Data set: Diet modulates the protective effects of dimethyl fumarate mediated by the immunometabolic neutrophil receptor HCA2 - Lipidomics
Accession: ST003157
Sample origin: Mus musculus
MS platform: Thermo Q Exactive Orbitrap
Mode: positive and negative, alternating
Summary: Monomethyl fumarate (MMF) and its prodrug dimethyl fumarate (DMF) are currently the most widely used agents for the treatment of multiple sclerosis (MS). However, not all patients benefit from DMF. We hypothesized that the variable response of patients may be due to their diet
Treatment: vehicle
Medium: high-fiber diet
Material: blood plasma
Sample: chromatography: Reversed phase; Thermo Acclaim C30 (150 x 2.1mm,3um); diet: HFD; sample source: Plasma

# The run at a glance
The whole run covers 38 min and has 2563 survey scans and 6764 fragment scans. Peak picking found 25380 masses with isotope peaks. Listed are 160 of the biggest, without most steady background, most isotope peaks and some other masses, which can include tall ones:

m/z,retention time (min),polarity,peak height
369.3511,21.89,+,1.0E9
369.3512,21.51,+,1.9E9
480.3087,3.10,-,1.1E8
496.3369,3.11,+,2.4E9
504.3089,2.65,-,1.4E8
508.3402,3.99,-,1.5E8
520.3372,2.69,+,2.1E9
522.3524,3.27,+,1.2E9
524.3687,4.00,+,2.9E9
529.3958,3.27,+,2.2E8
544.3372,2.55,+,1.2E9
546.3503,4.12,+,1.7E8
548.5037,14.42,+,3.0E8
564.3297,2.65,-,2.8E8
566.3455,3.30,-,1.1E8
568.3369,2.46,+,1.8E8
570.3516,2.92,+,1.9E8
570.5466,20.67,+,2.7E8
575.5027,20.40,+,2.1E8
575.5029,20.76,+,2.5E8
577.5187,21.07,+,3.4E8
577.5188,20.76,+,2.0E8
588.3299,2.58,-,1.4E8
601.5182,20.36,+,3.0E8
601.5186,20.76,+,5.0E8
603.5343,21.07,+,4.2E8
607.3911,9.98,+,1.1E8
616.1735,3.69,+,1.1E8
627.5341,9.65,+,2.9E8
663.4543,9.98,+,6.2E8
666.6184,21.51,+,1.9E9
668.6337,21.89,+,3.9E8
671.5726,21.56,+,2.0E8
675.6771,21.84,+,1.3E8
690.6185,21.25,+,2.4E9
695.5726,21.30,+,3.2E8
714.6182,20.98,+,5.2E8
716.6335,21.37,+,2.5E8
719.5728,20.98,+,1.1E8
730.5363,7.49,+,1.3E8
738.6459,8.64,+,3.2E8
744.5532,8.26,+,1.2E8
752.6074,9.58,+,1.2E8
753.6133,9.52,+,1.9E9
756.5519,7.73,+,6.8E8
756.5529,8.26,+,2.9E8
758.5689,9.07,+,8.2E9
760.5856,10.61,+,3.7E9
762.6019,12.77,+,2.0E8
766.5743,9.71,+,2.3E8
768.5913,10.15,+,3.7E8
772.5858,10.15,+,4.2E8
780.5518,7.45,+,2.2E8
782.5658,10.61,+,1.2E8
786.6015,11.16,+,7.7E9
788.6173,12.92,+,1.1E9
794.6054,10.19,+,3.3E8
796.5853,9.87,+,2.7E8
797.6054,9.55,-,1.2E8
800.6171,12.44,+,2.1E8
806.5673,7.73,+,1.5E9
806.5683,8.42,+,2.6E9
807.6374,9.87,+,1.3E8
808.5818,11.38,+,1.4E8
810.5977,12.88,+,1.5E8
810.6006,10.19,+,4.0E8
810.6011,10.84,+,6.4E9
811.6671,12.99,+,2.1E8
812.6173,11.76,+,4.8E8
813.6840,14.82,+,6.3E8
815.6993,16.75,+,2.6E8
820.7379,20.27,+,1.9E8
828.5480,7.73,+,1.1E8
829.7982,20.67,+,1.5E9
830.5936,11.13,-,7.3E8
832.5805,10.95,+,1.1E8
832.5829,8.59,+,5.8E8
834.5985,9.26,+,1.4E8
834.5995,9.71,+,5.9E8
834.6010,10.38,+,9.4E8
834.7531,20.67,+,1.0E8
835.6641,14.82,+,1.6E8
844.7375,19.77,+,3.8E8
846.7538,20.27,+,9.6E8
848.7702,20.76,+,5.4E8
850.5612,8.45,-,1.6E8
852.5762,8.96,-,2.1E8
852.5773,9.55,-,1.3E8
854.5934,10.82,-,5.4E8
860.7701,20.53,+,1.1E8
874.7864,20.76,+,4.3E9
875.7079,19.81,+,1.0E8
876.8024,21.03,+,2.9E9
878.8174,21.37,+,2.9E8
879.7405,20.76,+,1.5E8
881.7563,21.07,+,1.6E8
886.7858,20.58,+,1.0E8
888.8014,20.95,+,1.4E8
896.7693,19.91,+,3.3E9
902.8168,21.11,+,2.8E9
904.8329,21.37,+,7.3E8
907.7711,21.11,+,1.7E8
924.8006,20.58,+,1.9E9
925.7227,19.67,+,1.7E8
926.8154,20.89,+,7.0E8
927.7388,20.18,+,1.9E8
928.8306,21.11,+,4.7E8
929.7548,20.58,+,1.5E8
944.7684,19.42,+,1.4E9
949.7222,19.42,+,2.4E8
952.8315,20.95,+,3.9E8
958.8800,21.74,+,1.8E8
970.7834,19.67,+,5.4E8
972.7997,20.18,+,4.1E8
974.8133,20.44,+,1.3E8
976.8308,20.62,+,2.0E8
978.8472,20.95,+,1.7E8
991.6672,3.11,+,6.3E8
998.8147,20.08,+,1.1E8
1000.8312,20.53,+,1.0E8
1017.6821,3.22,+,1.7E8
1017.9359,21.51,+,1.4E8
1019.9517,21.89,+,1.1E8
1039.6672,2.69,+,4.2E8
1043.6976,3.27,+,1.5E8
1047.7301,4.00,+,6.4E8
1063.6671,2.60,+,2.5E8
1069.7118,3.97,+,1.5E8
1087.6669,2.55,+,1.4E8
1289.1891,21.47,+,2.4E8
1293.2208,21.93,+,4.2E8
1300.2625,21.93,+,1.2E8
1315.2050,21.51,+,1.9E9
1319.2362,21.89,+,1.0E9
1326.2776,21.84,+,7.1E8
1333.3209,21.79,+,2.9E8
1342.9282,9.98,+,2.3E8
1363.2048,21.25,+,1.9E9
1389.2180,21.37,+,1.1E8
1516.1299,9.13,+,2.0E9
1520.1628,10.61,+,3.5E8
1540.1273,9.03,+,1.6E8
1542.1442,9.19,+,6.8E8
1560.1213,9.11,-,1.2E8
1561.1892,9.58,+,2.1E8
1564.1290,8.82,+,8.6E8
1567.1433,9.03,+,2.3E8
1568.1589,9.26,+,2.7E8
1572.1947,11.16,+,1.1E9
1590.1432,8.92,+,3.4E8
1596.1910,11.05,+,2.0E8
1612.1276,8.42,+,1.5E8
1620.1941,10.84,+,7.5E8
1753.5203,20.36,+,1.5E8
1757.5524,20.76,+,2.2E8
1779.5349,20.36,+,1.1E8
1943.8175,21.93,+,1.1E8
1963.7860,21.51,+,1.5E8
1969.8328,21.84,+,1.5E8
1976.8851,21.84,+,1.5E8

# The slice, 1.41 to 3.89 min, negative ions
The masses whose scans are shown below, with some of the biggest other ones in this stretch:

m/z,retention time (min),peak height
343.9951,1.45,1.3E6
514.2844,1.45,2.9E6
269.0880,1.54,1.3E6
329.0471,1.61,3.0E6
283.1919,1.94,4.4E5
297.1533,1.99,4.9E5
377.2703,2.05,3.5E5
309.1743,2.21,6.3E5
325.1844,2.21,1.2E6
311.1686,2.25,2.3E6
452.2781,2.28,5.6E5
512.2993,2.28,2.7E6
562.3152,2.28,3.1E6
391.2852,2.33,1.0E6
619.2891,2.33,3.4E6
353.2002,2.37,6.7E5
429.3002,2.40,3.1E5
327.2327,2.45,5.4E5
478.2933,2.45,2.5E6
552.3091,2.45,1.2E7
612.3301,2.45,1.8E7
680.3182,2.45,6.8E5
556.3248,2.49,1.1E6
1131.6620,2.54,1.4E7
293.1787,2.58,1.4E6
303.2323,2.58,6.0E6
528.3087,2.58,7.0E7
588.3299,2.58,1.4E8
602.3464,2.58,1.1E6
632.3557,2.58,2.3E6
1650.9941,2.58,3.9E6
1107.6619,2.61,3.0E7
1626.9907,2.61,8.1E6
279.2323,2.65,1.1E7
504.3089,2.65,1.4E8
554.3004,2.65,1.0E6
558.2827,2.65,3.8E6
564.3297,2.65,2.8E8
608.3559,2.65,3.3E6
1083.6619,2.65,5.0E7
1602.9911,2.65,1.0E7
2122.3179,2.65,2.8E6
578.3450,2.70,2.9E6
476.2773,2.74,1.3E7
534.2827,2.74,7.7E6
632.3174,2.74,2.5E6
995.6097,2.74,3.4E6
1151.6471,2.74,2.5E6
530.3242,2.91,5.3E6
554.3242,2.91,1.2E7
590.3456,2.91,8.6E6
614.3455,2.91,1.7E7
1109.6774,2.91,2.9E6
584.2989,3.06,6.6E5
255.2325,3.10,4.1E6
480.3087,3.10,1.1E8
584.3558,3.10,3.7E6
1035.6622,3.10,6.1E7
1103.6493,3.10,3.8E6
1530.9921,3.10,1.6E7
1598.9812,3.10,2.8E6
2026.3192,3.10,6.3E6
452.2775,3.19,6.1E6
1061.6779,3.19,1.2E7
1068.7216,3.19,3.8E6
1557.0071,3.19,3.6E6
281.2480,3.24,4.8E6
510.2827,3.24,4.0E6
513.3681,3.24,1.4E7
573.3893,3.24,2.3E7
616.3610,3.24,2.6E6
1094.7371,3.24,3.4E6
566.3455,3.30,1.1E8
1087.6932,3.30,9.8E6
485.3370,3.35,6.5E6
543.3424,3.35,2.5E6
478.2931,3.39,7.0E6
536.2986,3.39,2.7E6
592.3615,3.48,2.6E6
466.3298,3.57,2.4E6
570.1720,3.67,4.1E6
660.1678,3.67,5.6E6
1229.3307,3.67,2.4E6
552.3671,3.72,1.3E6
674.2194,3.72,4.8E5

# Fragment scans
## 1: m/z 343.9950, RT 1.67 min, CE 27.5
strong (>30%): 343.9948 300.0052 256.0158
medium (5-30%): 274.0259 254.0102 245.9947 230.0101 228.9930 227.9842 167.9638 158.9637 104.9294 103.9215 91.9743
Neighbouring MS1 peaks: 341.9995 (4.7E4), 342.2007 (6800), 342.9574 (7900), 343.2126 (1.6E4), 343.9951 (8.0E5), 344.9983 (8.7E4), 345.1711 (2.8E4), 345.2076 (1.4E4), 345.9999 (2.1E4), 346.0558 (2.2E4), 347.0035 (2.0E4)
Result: Mass differences fit CO2 to 300.0052. Formula candidates: C7H11N3O9PS- 0.16.

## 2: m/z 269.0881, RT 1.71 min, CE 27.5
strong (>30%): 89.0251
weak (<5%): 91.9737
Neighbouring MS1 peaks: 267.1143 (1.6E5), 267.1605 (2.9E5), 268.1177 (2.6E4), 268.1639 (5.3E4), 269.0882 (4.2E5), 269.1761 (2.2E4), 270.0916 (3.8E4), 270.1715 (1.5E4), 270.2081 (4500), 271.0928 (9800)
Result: Best ion formula, uncertain: C9H17O9-. Estimated probability 0.68.
Peak formulas, by exact mass: m/z 89.0251 C3H5O3-

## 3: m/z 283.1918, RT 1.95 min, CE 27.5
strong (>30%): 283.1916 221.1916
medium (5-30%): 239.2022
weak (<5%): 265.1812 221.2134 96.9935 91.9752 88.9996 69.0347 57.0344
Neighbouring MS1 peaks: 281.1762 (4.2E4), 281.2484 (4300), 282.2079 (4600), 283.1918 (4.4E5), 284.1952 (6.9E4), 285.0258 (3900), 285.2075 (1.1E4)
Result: C16H27O4-; most likely C16H28O4 as [M-H]-. No structure assigned. Estimated probability 0.96. Class: Fatty Acyls.
Peak formulas, by exact mass: m/z 69.0347 C4H5O-; m/z 221.1916 C15H25O- (CH2O3 lost); m/z 239.2022 C15H27O2- (CO2 lost); m/z 265.1812 C16H25O3- (H2O lost); m/z 283.1916 C16H27O4- (precursor)

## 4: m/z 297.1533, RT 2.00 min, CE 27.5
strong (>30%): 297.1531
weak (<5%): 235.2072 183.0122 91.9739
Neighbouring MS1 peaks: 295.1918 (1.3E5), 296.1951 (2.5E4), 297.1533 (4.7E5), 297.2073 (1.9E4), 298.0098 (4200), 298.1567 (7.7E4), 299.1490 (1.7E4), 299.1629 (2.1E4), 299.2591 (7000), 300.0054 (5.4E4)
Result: Best ion formula, uncertain: C16H25O3S-. Estimated probability 0.53.
Peak formulas, by exact mass: m/z 183.0122 C8H7O3S-; m/z 297.1531 C16H25O3S- (precursor)
Chance of each structure for C16H26O3S [M-H]-: 0.12 4-decan-3-ylbenzenesulfonic acid, CCCCCCCC(CC)c1ccc(S(=O)(=O)O)cc1; 0.88 something else

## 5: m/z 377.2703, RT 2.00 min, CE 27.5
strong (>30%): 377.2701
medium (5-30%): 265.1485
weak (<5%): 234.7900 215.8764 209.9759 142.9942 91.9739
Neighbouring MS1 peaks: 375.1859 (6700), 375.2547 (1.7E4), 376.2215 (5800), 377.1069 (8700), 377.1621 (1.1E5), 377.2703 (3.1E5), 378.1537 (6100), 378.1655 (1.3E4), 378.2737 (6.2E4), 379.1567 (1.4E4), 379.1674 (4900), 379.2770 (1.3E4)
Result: Formula candidates: C24H33N4- 0.14.

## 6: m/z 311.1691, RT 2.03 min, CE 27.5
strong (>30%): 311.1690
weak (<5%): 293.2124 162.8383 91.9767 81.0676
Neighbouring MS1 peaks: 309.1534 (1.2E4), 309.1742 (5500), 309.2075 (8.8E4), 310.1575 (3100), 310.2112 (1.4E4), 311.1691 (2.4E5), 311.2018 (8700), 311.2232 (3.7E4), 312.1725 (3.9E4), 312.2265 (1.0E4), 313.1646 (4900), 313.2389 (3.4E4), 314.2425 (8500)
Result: Best ion formula, uncertain: C17H27O3S-. This scan alone may not settle the call.

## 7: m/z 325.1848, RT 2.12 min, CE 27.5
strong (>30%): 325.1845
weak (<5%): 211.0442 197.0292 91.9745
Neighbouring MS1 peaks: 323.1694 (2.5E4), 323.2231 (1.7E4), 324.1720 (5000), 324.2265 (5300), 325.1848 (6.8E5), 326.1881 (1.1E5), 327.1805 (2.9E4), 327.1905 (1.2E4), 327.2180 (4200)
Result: C18H29O3S-; most likely C18H30O3S as [M-H]-. No structure assigned. Estimated probability 0.89. Class: Benzene and substituted derivatives.
Peak formulas, by exact mass: m/z 197.0292 C9H9O3S-; m/z 211.0442 C10H11O3S-; m/z 325.1845 C18H29O3S- (precursor)
Chance of each structure for C18H30O3S [M-H]-: 0.26 2-dodecylbenzenesulfonic acid, CCCCCCCCCCCCc1ccccc1S(=O)(=O)O; 0.06 4-(2,4,6-trimethylnonan-5-yl)benzenesulfonic acid, CCCC(C)C(c1ccc(S(=O)(=O)O)cc1)C(C)CC(C)C; 0.04 3-dodecylbenzenesulfonic acid, CCCCCCCCCCCCc1cccc(S(=O)(=O)O)c1; 0.04 Dodecylbenzenesulfonic acid, CCCCCCCCCCCCc1ccc(S(=O)(=O)O)cc1; 0.04 4-(4-methylundecan-4-yl)benzenesulfonic acid, CCCCCCCC(C)(CCC)c1ccc(S(=O)(=O)O)cc1; 0.56 something else

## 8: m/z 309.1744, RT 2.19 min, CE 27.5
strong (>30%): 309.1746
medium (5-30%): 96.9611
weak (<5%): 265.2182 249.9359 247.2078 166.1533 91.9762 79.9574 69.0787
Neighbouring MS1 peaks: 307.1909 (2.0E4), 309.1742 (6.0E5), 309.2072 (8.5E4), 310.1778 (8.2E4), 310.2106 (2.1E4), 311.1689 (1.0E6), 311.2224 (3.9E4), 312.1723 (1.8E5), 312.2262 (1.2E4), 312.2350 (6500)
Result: C14H29O5S-; most likely C14H30O5S as [M-H]-. No structure assigned. Estimated probability 0.88.
Peak formulas, by exact mass: m/z 96.9611 HO4S-; m/z 309.1746 C14H29O5S- (precursor)
Chance of each structure for C14H30O5S [M-H]-: 0.10 C12-ae1s (tentative), CCCCCCCCCCCCOCCOS(=O)(=O)O; 0.10 O=S(=O)(O)OCCCCCCCCCCCCCCO (in silico); 0.08 2-hydroxytetradecyl hydrogen sulfate, CCCCCCCCCCCCC(O)COS(=O)(=O)O; 0.72 something else

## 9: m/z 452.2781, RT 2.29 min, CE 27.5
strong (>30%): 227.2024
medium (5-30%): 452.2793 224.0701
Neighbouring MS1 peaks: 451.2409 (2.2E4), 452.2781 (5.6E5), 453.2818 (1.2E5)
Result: C21H43NO7P-; most likely C21H44NO7P as [M-H]-. No structure assigned. Estimated probability 0.98.
Peak formulas, by exact mass: m/z 224.0701 C7H15NO5P-; m/z 227.2024 C14H27O2-; m/z 452.2793 C21H43NO7P- (precursor)

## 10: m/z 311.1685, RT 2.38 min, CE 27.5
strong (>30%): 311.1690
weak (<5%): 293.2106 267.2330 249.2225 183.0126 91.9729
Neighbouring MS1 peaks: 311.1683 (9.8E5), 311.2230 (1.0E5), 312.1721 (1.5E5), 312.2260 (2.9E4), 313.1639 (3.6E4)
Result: C17H27O3S-; most likely C17H28O3S as [M-H]-. No structure assigned.

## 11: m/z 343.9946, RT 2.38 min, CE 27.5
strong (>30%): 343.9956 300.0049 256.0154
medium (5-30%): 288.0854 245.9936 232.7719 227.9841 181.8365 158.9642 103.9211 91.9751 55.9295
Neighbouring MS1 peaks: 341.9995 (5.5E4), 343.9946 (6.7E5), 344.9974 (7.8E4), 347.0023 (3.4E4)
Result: Mass differences fit CO2 to 300.0049. Formula candidates: C8H12NO10P2- 0.59. Top candidate: [M-H]- of C8H13NO10P2. Under C8H12NO10P2-: fragment formulas: 300.0049 C7H12NO8P2-, 256.0154 C6H12NO6P2-, 245.9936 C4H10NO7P2-, 227.9841 C4H8NO6P2-.

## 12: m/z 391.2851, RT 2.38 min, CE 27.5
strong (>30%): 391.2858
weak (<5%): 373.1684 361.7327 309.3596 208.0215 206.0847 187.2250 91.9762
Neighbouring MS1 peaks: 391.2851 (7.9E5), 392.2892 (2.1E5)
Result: Best ion formula, uncertain: C24H39O4-.

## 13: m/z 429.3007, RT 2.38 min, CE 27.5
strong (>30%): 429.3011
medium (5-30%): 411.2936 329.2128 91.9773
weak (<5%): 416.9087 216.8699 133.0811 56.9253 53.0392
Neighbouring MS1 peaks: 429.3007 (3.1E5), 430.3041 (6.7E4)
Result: Best ion formula, uncertain: C27H41O4-. Estimated probability 0.84.
Peak formulas, by exact mass: m/z 53.0392 C4H5-; m/z 329.2128 C21H29O3-; m/z 411.2936 C27H39O3- (H2O lost); m/z 429.3011 C27H41O4- (precursor)
Chance of each structure for C27H42O4 [M-H]-: 0.11 CC(CCCC(C)C1CCC2C3C(O)CC4=CC(=O)CCC4(C)C3CCC12C)C(=O)O; 0.03 CC(C)CC(=O)CC(C)C1CCC2C3=CC(=O)C4CC(O)CCC4(C)C3(O)CCC21C; 0.86 something else

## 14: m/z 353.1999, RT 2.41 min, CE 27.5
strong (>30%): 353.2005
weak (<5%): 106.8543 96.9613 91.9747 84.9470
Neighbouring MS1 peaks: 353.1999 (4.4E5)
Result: Best ion formula, uncertain: C16H33O6S-. This ion alone may not settle the call. Estimated probability 0.64.
Peak formulas, by exact mass: m/z 96.9613 HO4S-; m/z 353.2005 C16H33O6S- (precursor)

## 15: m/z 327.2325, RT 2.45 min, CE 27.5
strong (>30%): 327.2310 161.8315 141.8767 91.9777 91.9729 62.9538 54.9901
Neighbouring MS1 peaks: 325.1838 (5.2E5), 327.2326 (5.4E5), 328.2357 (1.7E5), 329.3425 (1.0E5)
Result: Best ion formula, uncertain: C22H31O2-. This scan alone may not settle the call. Much of the strong signal is not assigned to this ion.

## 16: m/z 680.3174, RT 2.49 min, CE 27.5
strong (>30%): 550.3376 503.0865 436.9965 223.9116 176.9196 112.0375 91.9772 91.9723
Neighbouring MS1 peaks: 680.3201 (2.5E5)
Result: Composition C32H52NNaO11P-; not identified further. This ion alone may not settle the call. Much of the strong signal is not assigned to this ion.

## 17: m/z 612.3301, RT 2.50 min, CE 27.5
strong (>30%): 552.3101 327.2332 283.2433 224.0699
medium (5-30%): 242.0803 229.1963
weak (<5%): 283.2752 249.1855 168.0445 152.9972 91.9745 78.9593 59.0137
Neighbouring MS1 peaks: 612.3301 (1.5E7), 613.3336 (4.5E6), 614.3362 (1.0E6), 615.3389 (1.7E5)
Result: Lipid: LPC 22:6 (C30H50NO7P, [M+HCOO]-).
Peak formulas, by exact mass: m/z 152.9972 C3H6O5P-; m/z 224.0699 C7H15NO5P-; m/z 229.1963 C17H25-; m/z 242.0803 C7H17NO6P-; m/z 283.2433 C21H31-; m/z 552.3101 C29H47NO7P- (C2H4O2 lost)

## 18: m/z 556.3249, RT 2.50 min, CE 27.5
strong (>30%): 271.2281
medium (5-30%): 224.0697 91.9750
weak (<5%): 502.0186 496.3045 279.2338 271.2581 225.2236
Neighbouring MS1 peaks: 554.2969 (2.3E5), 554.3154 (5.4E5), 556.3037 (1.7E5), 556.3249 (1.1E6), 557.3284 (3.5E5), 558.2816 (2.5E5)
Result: A weak lead: LPC 16:0;O, C24H50NO8P, [M+HCOO]-. Estimated probability 0.80.
Peak formulas, by exact mass: m/z 224.0697 C7H15NO5P-; m/z 271.2281 C16H31O3-; m/z 279.2338 C18H31O2-

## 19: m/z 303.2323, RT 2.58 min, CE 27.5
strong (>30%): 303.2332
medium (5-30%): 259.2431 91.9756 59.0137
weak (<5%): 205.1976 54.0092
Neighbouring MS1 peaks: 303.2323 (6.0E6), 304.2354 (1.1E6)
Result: C20H31O2-; most likely C20H32O2 as [M-H]-. No structure assigned. Estimated probability 0.93. Class: Fatty Acyls.
Peak formulas, by exact mass: m/z 59.0137 C2H3O2-; m/z 205.1976 C15H25- (C5H6O2 lost); m/z 259.2431 C19H31- (CO2 lost); m/z 303.2332 C20H31O2- (precursor)

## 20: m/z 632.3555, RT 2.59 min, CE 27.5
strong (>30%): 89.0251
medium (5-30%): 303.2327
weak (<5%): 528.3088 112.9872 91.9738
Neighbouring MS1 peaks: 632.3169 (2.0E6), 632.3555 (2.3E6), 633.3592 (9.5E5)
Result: Fragments with one fitting formula: 89.0251 C3H5O3-. Commonly read as 89.0251 (lactate), though other structures fit. Formula candidates: C33H50N3O9- 0.08.

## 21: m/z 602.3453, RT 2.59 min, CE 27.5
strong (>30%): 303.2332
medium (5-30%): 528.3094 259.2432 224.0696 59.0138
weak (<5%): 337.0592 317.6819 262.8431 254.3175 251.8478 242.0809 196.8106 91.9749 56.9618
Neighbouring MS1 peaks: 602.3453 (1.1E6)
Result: Likely the lipid LPC 20:4 (C28H50NO7P, [M+CH3COO]-). Estimated probability 0.79.
Peak formulas, by exact mass: m/z 59.0138 C2H3O2-; m/z 224.0696 C7H15NO5P-; m/z 242.0809 C7H17NO6P-; m/z 259.2432 C19H31-; m/z 303.2332 C20H31O2-; m/z 528.3094 C27H47NO7P- (C3H6O2 lost)

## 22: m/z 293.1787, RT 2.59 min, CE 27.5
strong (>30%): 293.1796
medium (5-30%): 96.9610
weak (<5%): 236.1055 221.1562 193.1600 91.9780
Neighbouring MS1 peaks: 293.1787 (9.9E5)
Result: C14H29O4S-; most likely C14H30O4S as [M-H]-. No structure assigned. Estimated probability 0.77.
Peak formulas, by exact mass: m/z 96.9610 HO4S-; m/z 193.1600 C13H21O-; m/z 221.1562 C14H21O2-; m/z 293.1796 C14H29O4S- (precursor)
Chance of each structure for C14H30O4S [M-H]-: 0.13 Myristyl sulfate, CCCCCCCCCCCCCCOS(=O)(=O)O; 0.13 sodium-tetradecyl-sulfate, CCCCC(CC)CCC(CC(C)C)OS(=O)(=O)O; 0.74 something else

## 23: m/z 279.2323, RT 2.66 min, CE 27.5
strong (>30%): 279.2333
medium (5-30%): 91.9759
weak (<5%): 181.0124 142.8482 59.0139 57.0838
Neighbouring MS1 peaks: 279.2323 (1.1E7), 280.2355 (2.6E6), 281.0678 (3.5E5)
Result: Composition C18H31O2-; not identified further. May be an in-source fragment.

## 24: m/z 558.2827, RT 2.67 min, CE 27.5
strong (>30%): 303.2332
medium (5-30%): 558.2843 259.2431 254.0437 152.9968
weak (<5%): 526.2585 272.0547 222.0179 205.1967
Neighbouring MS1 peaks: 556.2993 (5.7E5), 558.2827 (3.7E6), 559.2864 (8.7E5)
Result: C27H45NO9P-; most likely C27H46NO9P as [M-H]-. No structure assigned. Estimated probability 0.72. Class: Glycerophospholipids.
Peak formulas, by exact mass: m/z 152.9968 C3H6O5P-; m/z 254.0437 C7H13NO7P-; m/z 259.2431 C19H31-; m/z 303.2332 C20H31O2-; m/z 558.2843 C27H45NO9P- (precursor)
Chance of each structure for C27H46NO9P [M-H]-: 0.08 CCCCCC=CCC=CCC=CCC=CCCCC(=O)OCC(O)COP(=O)(O)OCC(N)C(=O)OC (in silico); 0.07 CCCCCC=CCC=CCC=CCC=CCCCC(=O)OC(CO)COP(=O)(O)OCC(N)C(=O)OC (in silico); 0.85 something else

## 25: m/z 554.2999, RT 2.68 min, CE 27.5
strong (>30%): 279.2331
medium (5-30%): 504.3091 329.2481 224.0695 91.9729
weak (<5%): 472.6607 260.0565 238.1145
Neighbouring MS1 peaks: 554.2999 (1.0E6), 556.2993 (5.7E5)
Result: A weak lead: LPC 18:2, C26H50NO7P, [M+Cl]-. Estimated probability 0.68.
Peak formulas, by exact mass: m/z 279.2331 C18H31O2-

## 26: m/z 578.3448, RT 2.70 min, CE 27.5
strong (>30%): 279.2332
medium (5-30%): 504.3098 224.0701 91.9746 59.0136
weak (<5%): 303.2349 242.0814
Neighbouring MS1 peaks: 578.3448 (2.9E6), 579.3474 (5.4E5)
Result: Likely the lipid LPC 18:2 (C26H50NO7P, [M+CH3COO]-). Estimated probability 0.86.
Peak formulas, by exact mass: m/z 59.0136 C2H3O2-; m/z 224.0701 C7H15NO5P-; m/z 279.2332 C18H31O2-; m/z 504.3098 C25H47NO7P- (C3H6O2 lost)

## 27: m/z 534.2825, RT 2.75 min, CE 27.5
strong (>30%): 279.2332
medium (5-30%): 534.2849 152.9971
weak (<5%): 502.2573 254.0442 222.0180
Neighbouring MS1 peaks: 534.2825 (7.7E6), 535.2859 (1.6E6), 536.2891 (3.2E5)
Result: C25H45NO9P-; most likely C25H46NO9P as [M-H]-. No structure assigned. Estimated probability 0.83.
Peak formulas, by exact mass: m/z 152.9971 C3H6O5P-; m/z 279.2332 C18H31O2-; m/z 534.2849 C25H45NO9P- (precursor)
Chance of each structure for C25H46NO9P [M-H]-: 0.14 CCCCCC=CCC=CCCCCCCCC(=O)OCC(O)COP(=O)(O)OCC(N)C(=O)OC (in silico); 0.04 CCCCCC=CCC=CCCCCCCCC(=O)OC(CO)COP(=O)(O)OCC(N)C(=O)OC (in silico); 0.82 something else

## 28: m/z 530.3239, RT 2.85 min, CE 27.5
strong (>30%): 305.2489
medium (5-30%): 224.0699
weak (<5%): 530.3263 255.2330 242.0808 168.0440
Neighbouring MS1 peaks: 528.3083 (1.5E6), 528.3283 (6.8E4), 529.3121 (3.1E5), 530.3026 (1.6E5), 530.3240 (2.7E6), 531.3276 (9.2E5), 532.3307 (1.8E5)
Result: C27H49NO7P-; most likely C27H50NO7P as [M-H]-. No structure assigned. Estimated probability 0.96.
Peak formulas, by exact mass: m/z 224.0699 C7H15NO5P-; m/z 305.2489 C20H33O2-; m/z 530.3263 C27H49NO7P- (precursor)
Chance of each structure for C27H50NO7P [M-H]-: 0.12 CCCCCCCCC=CCC=CCC=CCCCC(=O)OCC(O)COP(=O)(O)OCCN(C)C (in silico); 0.88 something else

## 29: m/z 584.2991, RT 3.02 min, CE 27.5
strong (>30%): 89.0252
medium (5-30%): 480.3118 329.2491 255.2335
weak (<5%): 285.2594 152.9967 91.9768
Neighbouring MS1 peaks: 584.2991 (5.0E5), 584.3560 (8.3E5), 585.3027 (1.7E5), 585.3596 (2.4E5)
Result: Formula candidates: C29H47NO9P- 0.80. Top candidate: [M-H]- of C29H48NO9P. Under C29H47NO9P-: assigned ions: 329.2491 C22H33O2-, 255.2335 C16H31O2-, 89.0252 C3H5O3-. The spectrum may be mixed.

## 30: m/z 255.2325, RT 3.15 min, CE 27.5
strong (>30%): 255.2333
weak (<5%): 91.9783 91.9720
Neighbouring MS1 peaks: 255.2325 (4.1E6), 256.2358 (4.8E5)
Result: Composition C16H31O2-; not identified further. May be an in-source fragment.

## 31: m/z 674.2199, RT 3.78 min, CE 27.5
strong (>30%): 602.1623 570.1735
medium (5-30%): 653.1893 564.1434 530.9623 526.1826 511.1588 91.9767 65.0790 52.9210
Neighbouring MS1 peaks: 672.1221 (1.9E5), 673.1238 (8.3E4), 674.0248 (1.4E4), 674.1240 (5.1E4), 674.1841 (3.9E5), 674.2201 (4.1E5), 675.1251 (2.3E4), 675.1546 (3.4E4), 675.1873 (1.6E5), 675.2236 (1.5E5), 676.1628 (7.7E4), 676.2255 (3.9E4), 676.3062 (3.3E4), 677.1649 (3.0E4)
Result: Formula candidates: C43H32NO7- 0.25. The spectrum may be mixed.

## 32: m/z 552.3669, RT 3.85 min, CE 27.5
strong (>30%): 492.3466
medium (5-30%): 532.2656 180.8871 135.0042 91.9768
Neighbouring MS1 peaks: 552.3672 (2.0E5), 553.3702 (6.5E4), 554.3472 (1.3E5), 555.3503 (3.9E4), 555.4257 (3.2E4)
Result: Best ion formula, uncertain: C27H55NO8P-. Estimated probability 0.59.
Peak formulas, by exact mass: m/z 492.3466 C25H51NO6P- (C2H4O2 lost)

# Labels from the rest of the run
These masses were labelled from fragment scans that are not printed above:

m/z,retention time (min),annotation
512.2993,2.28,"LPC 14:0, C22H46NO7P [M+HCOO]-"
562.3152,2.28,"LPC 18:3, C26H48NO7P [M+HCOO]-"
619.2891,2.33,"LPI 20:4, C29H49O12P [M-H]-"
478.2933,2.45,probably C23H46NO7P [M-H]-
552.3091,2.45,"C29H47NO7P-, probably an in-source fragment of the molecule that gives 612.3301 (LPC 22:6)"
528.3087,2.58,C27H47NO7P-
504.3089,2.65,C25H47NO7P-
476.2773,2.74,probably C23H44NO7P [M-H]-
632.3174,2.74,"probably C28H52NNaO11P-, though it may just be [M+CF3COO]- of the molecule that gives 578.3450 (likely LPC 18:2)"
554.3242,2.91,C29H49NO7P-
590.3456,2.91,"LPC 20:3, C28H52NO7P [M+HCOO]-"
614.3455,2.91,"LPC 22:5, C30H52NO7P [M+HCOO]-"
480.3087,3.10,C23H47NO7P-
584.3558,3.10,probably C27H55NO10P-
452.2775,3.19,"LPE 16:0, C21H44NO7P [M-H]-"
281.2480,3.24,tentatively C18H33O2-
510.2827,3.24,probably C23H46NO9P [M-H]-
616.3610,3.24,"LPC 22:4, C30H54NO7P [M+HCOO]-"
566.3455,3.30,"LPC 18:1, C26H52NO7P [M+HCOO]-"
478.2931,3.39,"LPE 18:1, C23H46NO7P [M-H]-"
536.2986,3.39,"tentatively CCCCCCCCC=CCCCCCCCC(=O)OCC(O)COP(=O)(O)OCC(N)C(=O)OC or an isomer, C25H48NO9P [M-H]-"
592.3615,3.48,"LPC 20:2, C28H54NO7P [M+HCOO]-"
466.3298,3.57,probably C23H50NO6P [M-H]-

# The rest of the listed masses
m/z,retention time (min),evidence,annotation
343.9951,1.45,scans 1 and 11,unknown
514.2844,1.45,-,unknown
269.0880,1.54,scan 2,tentatively C9H17O9-
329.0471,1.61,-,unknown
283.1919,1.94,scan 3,probably C16H28O4 [M-H]-
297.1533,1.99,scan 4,tentatively C16H25O3S-
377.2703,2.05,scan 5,unknown
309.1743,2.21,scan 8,probably C14H30O5S [M-H]-
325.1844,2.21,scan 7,probably C18H30O3S [M-H]-
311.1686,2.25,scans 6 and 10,probably C17H28O3S [M-H]-
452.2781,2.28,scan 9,probably C21H44NO7P [M-H]-
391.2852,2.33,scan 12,tentatively C24H39O4-
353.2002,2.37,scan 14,tentatively C16H33O6S-
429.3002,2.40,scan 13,tentatively C27H41O4-
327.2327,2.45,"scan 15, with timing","C22H31O2-, probably an in-source fragment of the molecule that gives 612.3301 (LPC 22:6)"
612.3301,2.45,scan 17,"LPC 22:6, C30H50NO7P [M+HCOO]-"
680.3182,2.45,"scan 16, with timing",probably [M+HCOO+HCOONa]- of the molecule that gives 612.3301 (LPC 22:6)
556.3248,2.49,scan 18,"tentatively LPC 16:0;O, C24H50NO8P [M+HCOO]-"
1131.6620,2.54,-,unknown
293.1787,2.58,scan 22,probably C14H30O4S [M-H]-
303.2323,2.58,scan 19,probably C20H32O2 [M-H]-
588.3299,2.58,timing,probably [M+HCOO]- of the molecule that gives 602.3464 (likely LPC 20:4)
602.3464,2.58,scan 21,"likely LPC 20:4, C28H50NO7P [M+CH3COO]-"
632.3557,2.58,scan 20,unknown
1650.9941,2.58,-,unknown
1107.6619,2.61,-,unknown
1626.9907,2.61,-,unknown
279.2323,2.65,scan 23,probably C18H31O2-
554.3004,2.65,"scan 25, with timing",probably [M+Cl]- of the molecule that gives 578.3450 (likely LPC 18:2)
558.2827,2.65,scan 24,probably C27H46NO9P [M-H]-
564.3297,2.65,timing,probably [M+HCOO]- of the molecule that gives 578.3450 (likely LPC 18:2)
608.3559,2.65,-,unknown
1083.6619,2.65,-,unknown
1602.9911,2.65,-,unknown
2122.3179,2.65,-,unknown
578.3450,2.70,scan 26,"likely LPC 18:2, C26H50NO7P [M+CH3COO]-"
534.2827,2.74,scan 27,probably C25H46NO9P [M-H]-
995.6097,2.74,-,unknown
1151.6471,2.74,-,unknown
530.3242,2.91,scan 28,probably C27H50NO7P [M-H]-
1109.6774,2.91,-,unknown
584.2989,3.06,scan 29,unknown
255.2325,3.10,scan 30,probably C16H31O2-
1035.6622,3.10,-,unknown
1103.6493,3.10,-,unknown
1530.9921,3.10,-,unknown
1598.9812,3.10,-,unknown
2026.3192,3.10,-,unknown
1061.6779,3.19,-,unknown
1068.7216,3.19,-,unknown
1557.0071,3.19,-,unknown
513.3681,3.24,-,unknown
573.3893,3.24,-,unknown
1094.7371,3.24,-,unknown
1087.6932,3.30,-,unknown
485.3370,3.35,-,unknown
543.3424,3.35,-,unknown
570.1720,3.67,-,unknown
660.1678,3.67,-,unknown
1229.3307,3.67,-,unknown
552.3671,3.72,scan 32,tentatively C27H55NO8P-
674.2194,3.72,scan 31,unknown

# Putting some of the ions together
- At 2.45 min, 4 masses probably come from one molecule, LPC 22:6 (C30H50NO7P): 612.3301 [M+HCOO]-, 680.3182 [M+HCOO+HCOONa]-, 327.2327 fragment and 552.3091 fragment.
- At 2.58 min, 2 masses probably come from one molecule, likely LPC 20:4 (C28H50NO7P): 602.3464 [M+CH3COO]- and 588.3299 [M+HCOO]-.
- At 2.70 min, 3 masses probably come from one molecule, likely LPC 18:2 (C26H50NO7P): 578.3450 [M+CH3COO]-, 564.3297 [M+HCOO]- and 554.3004 [M+Cl]-.